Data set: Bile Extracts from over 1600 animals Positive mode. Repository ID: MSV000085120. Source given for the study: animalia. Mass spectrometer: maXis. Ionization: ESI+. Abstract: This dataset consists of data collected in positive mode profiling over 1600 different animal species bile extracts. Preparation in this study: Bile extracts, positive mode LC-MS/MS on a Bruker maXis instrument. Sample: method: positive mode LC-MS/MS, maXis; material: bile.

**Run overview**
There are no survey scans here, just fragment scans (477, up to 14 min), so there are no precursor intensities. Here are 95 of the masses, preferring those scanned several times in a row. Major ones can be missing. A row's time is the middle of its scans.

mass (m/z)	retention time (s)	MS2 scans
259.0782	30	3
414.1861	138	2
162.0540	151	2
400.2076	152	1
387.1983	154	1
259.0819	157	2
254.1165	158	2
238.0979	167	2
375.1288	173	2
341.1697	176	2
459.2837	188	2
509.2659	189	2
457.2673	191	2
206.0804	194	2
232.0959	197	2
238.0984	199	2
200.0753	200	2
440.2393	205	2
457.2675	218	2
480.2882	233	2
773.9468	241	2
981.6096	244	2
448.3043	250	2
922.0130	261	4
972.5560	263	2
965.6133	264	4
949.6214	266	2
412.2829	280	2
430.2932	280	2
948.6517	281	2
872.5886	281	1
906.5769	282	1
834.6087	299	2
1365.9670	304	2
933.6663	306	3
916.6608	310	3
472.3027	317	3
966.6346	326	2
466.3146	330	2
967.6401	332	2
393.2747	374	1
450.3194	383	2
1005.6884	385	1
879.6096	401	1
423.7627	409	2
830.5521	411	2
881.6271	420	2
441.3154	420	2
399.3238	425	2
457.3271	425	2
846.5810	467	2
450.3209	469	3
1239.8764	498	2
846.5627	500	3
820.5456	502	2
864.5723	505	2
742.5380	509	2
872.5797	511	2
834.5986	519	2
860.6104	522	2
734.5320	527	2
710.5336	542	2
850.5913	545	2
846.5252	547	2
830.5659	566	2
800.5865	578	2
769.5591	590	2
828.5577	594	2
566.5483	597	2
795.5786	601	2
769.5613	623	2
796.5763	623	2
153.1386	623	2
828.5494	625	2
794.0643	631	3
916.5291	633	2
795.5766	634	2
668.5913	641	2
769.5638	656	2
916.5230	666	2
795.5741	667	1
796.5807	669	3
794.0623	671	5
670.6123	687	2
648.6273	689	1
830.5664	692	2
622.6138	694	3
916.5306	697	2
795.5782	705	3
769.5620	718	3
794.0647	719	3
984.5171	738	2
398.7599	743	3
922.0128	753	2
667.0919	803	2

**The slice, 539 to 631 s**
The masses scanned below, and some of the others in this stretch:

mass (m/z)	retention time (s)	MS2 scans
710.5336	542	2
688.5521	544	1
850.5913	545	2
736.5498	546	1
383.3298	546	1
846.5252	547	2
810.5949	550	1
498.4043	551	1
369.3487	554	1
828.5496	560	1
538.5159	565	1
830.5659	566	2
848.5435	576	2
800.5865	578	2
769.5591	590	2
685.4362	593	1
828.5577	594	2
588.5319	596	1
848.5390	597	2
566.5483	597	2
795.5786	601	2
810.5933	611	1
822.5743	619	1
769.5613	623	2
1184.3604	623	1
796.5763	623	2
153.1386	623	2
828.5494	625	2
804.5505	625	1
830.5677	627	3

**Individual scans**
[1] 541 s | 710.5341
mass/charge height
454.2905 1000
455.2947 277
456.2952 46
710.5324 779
Ion C42H73NNaO6+, likely [M+Na]+ of C42H73NO6; structure open. A better scan would help confirm this. (p = 0.78).
Assigned peaks: 454.2905 C26H41NNaO4+ | 710.5324 C42H73NNaO6+ (precursor)
Structure candidates for C42H73NO6 [M+Na]+, most likely first: CCCCCCCCCCCCCCCC(=O)OC1CCC2(C)C(CCC3C2CC(O)C2(C)C(C(C)CCC(=O)NCC(=O)O)CCC32)C1, p=0.26 | CCCCCCCCCCCCCCCC(=O)OC1CCC2(C)C(C1)CC(O)C1C2CCC2(C)C(C(C)CCC(=O)NCC(=O)O)CCC12 (in silico), p=0.07 | not listed, p=0.67

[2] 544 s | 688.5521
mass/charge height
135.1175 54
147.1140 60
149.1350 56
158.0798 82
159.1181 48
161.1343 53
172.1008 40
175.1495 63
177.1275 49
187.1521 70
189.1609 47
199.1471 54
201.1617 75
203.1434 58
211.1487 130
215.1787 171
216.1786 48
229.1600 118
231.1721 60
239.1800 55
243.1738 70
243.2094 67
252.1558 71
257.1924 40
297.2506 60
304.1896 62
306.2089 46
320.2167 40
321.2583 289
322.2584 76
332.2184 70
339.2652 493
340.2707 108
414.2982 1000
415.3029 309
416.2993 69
Comes out with scan 1, and the two masses fit one molecule, C42H73NO6, as [M+Na]+ there and [M+H]+ here. [M+H]+ of C42H73NO6; a weak lead is CCCCCCCCCCCCCCCC(=O)OC1CCC2(C)C(CCC3C2CC(O)C2(C)C(C(C)CCC(=O)NCC(=O)O)CCC32)C1 or something close to it. (p = 0.58).
Assigned peaks: 135.1175 C10H15+ | 158.0798 C7H12NO3+ | 159.1181 C12H15+ | 175.1495 C13H19+ | 177.1275 C12H17O+ | 199.1471 C15H19+ | 201.1617 C15H21+ | 203.1434 C14H19O+ | 211.1487 C16H19+ | 215.1787 C16H23+ | 229.1600 C16H21O+ | 231.1721 C16H23O+ | 239.1800 C18H23+ | 243.1738 C17H23O+ | 243.2094 C18H27+ | 304.1896 C18H26NO3+ | 306.2089 C18H28NO3+ | 321.2583 C24H33+ | 322.2584 C16H36NO5+ | 339.2652 C24H35O+ | 414.2982 C26H40NO3+ | 416.2993 C22H42NO6+

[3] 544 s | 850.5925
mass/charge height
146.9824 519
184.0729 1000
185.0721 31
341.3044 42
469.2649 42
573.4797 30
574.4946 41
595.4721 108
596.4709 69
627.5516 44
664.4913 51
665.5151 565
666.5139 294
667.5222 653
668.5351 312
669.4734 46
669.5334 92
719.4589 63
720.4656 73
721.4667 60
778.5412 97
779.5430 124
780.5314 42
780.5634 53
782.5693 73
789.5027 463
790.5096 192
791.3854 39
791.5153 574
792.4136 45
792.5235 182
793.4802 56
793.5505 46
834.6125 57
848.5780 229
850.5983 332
Ion C48H85NO9P+, likely [M+H]+ of C48H84NO9P; structure open. (p = 0.85).
Assigned peaks: 146.9824 C4H4O4P+ | 341.3044 C21H41O3+ | 664.4913 C35H71NO8P+ (C13H14O lost) | 719.4589 C41H68O8P+ (C7H17NO lost) | 720.4656 C40H67NO8P+ (C8H18O lost) | 778.5412 C44H77NO8P+ (C4H8O lost) | 780.5314 C47H75NO6P+ | 782.5693 C44H81NO8P+ (C4H4O lost) | 791.5153 C45H76O9P+ (C3H9N lost) | 792.5235 C44H75NO9P+ (C4H10 lost) | 850.5983 C48H85NO9P+ (precursor)

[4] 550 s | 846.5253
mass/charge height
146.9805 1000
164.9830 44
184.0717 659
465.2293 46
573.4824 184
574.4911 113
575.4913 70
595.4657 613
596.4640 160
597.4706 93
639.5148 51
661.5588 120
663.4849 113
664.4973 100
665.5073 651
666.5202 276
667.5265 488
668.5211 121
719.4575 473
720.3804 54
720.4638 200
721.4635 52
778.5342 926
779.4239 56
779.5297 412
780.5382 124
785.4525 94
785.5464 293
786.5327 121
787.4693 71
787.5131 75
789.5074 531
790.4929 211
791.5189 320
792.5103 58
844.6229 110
A weak lead: PS 39:5, C45H78NO10P, [M+Na]+. This ion alone may not settle the call. (p = 0.58).
Assigned peaks: 146.9805 C2H5NaO4P+ | 720.3804 C36H60NNaO10P+ (C9H18 lost)

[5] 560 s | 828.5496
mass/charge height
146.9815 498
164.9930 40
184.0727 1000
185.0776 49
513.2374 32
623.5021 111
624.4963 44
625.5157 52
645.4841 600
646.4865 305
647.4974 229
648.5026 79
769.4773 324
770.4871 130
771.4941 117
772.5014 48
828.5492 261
Best ion formula, uncertain: C46H80NNaO8P+. (p = 0.89).
Assigned peaks: 146.9815 C2H5NaO4P+ | 769.4773 C43H71NaO8P+ (C3H9N lost) | 771.4941 C43H73NaO8P+ (C3H7N lost) | 828.5492 C46H80NNaO8P+ (precursor)

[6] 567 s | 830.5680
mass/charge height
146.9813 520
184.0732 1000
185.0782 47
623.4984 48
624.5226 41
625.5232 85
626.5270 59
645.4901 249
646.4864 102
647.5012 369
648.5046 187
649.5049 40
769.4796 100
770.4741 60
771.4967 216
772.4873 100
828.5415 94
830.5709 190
The ion is C46H82NNaO8P+. (p = 0.94). Likely class: Glycerophospholipids.
Assigned peaks: 146.9813 C2H5NaO4P+ | 771.4967 C43H73NaO8P+ (C3H9N lost) | 772.4873 C42H72NNaO8P+ (C4H10 lost) | 830.5709 C46H82NNaO8P+ (precursor)

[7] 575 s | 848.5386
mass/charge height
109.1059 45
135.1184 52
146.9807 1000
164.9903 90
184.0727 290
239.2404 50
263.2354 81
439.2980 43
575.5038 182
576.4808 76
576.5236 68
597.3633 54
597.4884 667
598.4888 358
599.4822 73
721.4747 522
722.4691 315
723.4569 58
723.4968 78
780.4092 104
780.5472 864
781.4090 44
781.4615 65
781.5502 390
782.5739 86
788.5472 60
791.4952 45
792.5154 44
Best ion formula, uncertain: C45H80NNaO10P+. This ion alone may not settle the call. (p = 0.79).
Assigned peaks: 146.9807 C2H5NaO4P+

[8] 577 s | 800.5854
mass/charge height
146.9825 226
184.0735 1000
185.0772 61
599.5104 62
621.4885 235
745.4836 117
Ion C44H83NO9P+, likely [M+H]+ of C44H82NO9P; structure open. (p = 0.92).
Assigned peaks: 146.9825 C4H4O4P+

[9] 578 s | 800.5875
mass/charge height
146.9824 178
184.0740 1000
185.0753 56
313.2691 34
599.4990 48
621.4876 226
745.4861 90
Ion C44H83NO9P+, likely [M+H]+ of C44H82NO9P; structure open. (p = 0.91).
Assigned peaks: 146.9824 C4H4O4P+ | 599.4990 C39H67O4+

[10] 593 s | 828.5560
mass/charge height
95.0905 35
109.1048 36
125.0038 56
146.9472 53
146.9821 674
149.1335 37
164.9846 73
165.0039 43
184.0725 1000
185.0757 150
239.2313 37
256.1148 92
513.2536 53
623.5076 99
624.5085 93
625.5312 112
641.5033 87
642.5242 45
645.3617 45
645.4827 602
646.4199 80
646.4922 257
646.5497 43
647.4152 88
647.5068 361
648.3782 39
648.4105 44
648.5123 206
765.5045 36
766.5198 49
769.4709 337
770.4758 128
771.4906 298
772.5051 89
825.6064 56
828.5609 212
Best ion formula, uncertain: C46H80NNaO8P+. A better scan would help confirm this. (p = 0.77).
Assigned peaks: 146.9472 C3O5P+ | 146.9821 C2H5NaO4P+ | 513.2536 C24H43NaO8P+ | 769.4709 C43H71NaO8P+ (C3H9N lost) | 771.4906 C43H73NaO8P+ (C3H7N lost)

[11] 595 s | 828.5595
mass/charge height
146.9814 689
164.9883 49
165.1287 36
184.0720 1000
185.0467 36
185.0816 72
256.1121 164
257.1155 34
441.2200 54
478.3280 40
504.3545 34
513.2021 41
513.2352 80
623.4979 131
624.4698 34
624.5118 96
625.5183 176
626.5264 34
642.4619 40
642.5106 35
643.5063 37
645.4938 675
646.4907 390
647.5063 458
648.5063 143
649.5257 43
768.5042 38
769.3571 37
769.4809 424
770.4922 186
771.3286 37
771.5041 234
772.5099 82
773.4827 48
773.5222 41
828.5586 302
Best ion formula, uncertain: C48H79NO8P+. This spectrum alone may not be enough to confirm it. (p = 0.75).
Assigned peaks: 185.0816 C9H13O4+ | 256.1121 C19H14N+ | 642.4619 C39H65NO4P+ (C9H14O4 lost) | 769.4809 C45H70O8P+ (C3H9N lost) | 828.5586 C48H79NO8P+ (precursor)

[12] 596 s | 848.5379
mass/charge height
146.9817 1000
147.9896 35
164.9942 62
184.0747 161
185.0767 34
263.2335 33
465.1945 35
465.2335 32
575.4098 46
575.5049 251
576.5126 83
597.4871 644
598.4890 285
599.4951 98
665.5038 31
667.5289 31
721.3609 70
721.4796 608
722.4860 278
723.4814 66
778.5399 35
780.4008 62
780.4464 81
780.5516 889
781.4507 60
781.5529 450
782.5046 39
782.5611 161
Best ion formula, uncertain: C45H80NNaO10P+. This ion alone may not settle the call. (p = 0.66).
Assigned peaks: 146.9817 C2H5NaO4P+

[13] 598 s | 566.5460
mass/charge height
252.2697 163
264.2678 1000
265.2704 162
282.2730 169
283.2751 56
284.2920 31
A weak lead: Cer 36:1;O2, C36H71NO3, [M+H]+. (p = 0.67).
Assigned peaks: 252.2697 C17H34N+ | 264.2678 C18H34N+

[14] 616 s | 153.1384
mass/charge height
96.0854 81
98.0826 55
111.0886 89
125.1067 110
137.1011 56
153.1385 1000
The ion is C9H17N2+. A better scan would help confirm this.

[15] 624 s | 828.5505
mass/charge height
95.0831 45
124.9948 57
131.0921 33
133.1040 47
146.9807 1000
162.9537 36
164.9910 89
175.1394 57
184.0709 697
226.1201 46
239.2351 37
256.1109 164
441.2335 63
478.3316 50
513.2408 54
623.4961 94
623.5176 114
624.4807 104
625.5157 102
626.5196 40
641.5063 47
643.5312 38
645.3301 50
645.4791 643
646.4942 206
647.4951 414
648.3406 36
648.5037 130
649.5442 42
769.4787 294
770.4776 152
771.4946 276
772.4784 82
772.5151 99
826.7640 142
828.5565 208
The ion is C46H80NNaO8P+. A better scan would help confirm this. (p = 0.92).
Assigned peaks: 146.9807 C2H5NaO4P+ | 164.9910 C2H7NaO5P+ | 769.4787 C43H71NaO8P+ (C3H9N lost) | 770.4776 C42H70NNaO8P+ (C4H10 lost) | 771.4946 C43H73NaO8P+ (C3H7N lost) | 772.5151 C43H76NNaO7P+ (C3H4O lost) | 828.5565 C46H80NNaO8P+ (precursor)

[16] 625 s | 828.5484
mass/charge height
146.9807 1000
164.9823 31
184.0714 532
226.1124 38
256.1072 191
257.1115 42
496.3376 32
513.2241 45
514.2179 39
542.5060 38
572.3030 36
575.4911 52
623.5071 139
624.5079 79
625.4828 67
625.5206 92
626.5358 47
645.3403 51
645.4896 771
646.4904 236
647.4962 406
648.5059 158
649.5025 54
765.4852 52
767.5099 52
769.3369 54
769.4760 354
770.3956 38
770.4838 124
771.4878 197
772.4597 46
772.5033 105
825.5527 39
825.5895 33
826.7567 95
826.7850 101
Likely the lipid PC 38:6 (C46H80NO8P, [M+Na]+). (p = 0.76).
Assigned peaks: 146.9807 C2H5NaO4P+ | 769.4760 C43H71NaO8P+ (C3H9N lost) | 771.4878 C43H73NaO8P+ (C3H7N lost)

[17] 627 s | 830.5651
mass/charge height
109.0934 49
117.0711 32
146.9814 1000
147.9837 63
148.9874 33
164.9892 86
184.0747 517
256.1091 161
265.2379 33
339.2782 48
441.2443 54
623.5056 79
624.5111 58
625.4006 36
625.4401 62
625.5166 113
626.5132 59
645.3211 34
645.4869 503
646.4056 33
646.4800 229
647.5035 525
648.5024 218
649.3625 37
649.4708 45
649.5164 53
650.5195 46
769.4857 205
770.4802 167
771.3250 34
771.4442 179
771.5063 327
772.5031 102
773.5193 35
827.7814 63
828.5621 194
Best ion formula, uncertain: C48H81NO8P+. (p = 0.55).
Assigned peaks: 624.5111 C37H71NO4P+

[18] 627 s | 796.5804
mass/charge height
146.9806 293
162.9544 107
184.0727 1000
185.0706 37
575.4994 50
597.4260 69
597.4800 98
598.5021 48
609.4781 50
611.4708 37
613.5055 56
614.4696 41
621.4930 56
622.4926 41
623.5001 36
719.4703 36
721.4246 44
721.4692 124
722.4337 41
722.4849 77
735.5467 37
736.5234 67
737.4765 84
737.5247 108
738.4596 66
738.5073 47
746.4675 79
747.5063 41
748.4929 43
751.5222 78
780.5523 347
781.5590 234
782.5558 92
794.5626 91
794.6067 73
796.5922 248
Ion C45H83NO8P+, likely [M+H]+ of C45H82NO8P; structure open. (p = 0.78). Likely class: Glycerophospholipids.
Assigned peaks: 597.4260 C34H62O6P+ (C11H21NO2 lost) | 609.4781 C33H70O7P+ (C12H13NO lost) | 614.4696 C31H69NO8P+ (C14H14 lost) | 622.4926 C37H69NO4P+ (C8H14O4 lost) | 736.5234 C42H75NO7P+ (C3H8O lost) | 738.5073 C41H73NO8P+ (C4H10 lost) | 751.5222 C43H76O8P+ (C2H7N lost) | 780.5523 C44H79NO8P+ (CH4 lost) | 796.5922 C45H83NO8P+ (precursor)

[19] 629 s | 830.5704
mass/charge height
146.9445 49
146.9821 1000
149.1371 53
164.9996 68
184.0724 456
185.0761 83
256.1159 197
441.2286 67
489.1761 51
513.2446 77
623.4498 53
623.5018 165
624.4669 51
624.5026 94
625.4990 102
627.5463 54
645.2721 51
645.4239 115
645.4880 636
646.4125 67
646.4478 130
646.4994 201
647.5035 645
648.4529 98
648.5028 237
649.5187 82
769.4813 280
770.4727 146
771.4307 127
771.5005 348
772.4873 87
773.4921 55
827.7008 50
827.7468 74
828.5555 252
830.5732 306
Likely the lipid PC 38:5 (C46H82NO8P, [M+Na]+). A better scan would help confirm this. (p = 0.85).
Assigned peaks: 146.9445 CHNaO5P+ | 646.4125 C35H62NNaO6P+ (C11H20O2 lost) | 646.4478 C34H65NO8P+ (C12H17Na lost) | 648.5028 C37H72NNaO4P+ (C9H10O4 lost) | 772.4873 C42H72NNaO8P+ (C4H10 lost) | 830.5732 C46H82NNaO8P+ (precursor)

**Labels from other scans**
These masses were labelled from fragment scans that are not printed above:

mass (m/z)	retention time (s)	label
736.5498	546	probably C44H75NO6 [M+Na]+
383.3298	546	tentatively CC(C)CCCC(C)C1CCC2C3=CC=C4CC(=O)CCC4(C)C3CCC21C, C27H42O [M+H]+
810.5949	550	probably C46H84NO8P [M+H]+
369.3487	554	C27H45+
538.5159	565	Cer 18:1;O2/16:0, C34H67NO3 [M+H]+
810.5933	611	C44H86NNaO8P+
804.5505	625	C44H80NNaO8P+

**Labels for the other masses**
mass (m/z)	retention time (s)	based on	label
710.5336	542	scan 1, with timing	probably [M+Na]+ of the molecule that gives 688.5521 (C42H73NO6)
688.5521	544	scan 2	tentatively CCCCCCCCCCCCCCCC(=O)OC1CCC2(C)C(CCC3C2CC(O)C2(C)C(C(C)CCC(=O)NCC(=O)O)CCC32)C1 or an isomer, C42H73NO6 [M+H]+
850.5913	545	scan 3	probably C48H84NO9P [M+H]+
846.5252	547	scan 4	tentatively PS 39:5, C45H78NO10P [M+Na]+
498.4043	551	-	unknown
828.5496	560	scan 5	tentatively C46H80NNaO8P+
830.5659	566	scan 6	C46H82NNaO8P+
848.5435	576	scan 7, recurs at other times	tentatively C45H80NNaO10P+ (perhaps background, or a peak's tail)
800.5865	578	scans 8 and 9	probably C44H82NO9P [M+H]+
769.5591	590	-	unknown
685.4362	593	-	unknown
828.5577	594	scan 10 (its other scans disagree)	tentatively C46H80NNaO8P+
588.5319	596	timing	probably [M+Na]+ of the molecule that gives 566.5483 (tentatively Cer 36:1;O2)
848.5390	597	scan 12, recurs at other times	tentatively C45H80NNaO10P+ (perhaps background, or a peak's tail)
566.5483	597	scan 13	tentatively Cer 36:1;O2, C36H71NO3 [M+H]+
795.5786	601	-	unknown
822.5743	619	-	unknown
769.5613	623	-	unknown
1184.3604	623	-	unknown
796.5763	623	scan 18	probably C45H82NO8P [M+H]+
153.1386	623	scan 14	probably C9H17N2+
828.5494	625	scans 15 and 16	likely PC 38:6, C46H80NO8P [M+Na]+
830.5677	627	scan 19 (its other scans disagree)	likely PC 38:5, C46H82NO8P [M+Na]+

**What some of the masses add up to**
- At 544 s, 2 masses probably come from one molecule, tentatively CCCCCCCCCCCCCCCC(=O)OC1CCC2(C)C(CCC3C2CC(O)C2(C)C(C(C)CCC(=O)NCC(=O)O)CCC32)C1 or an isomer (C42H73NO6): 688.5521 [M+H]+ and 710.5336 [M+Na]+.
- At 597 s, 2 masses probably come from one molecule, tentatively Cer 36:1;O2 (C36H71NO3): 566.5483 [M+H]+ and 588.5319 [M+Na]+.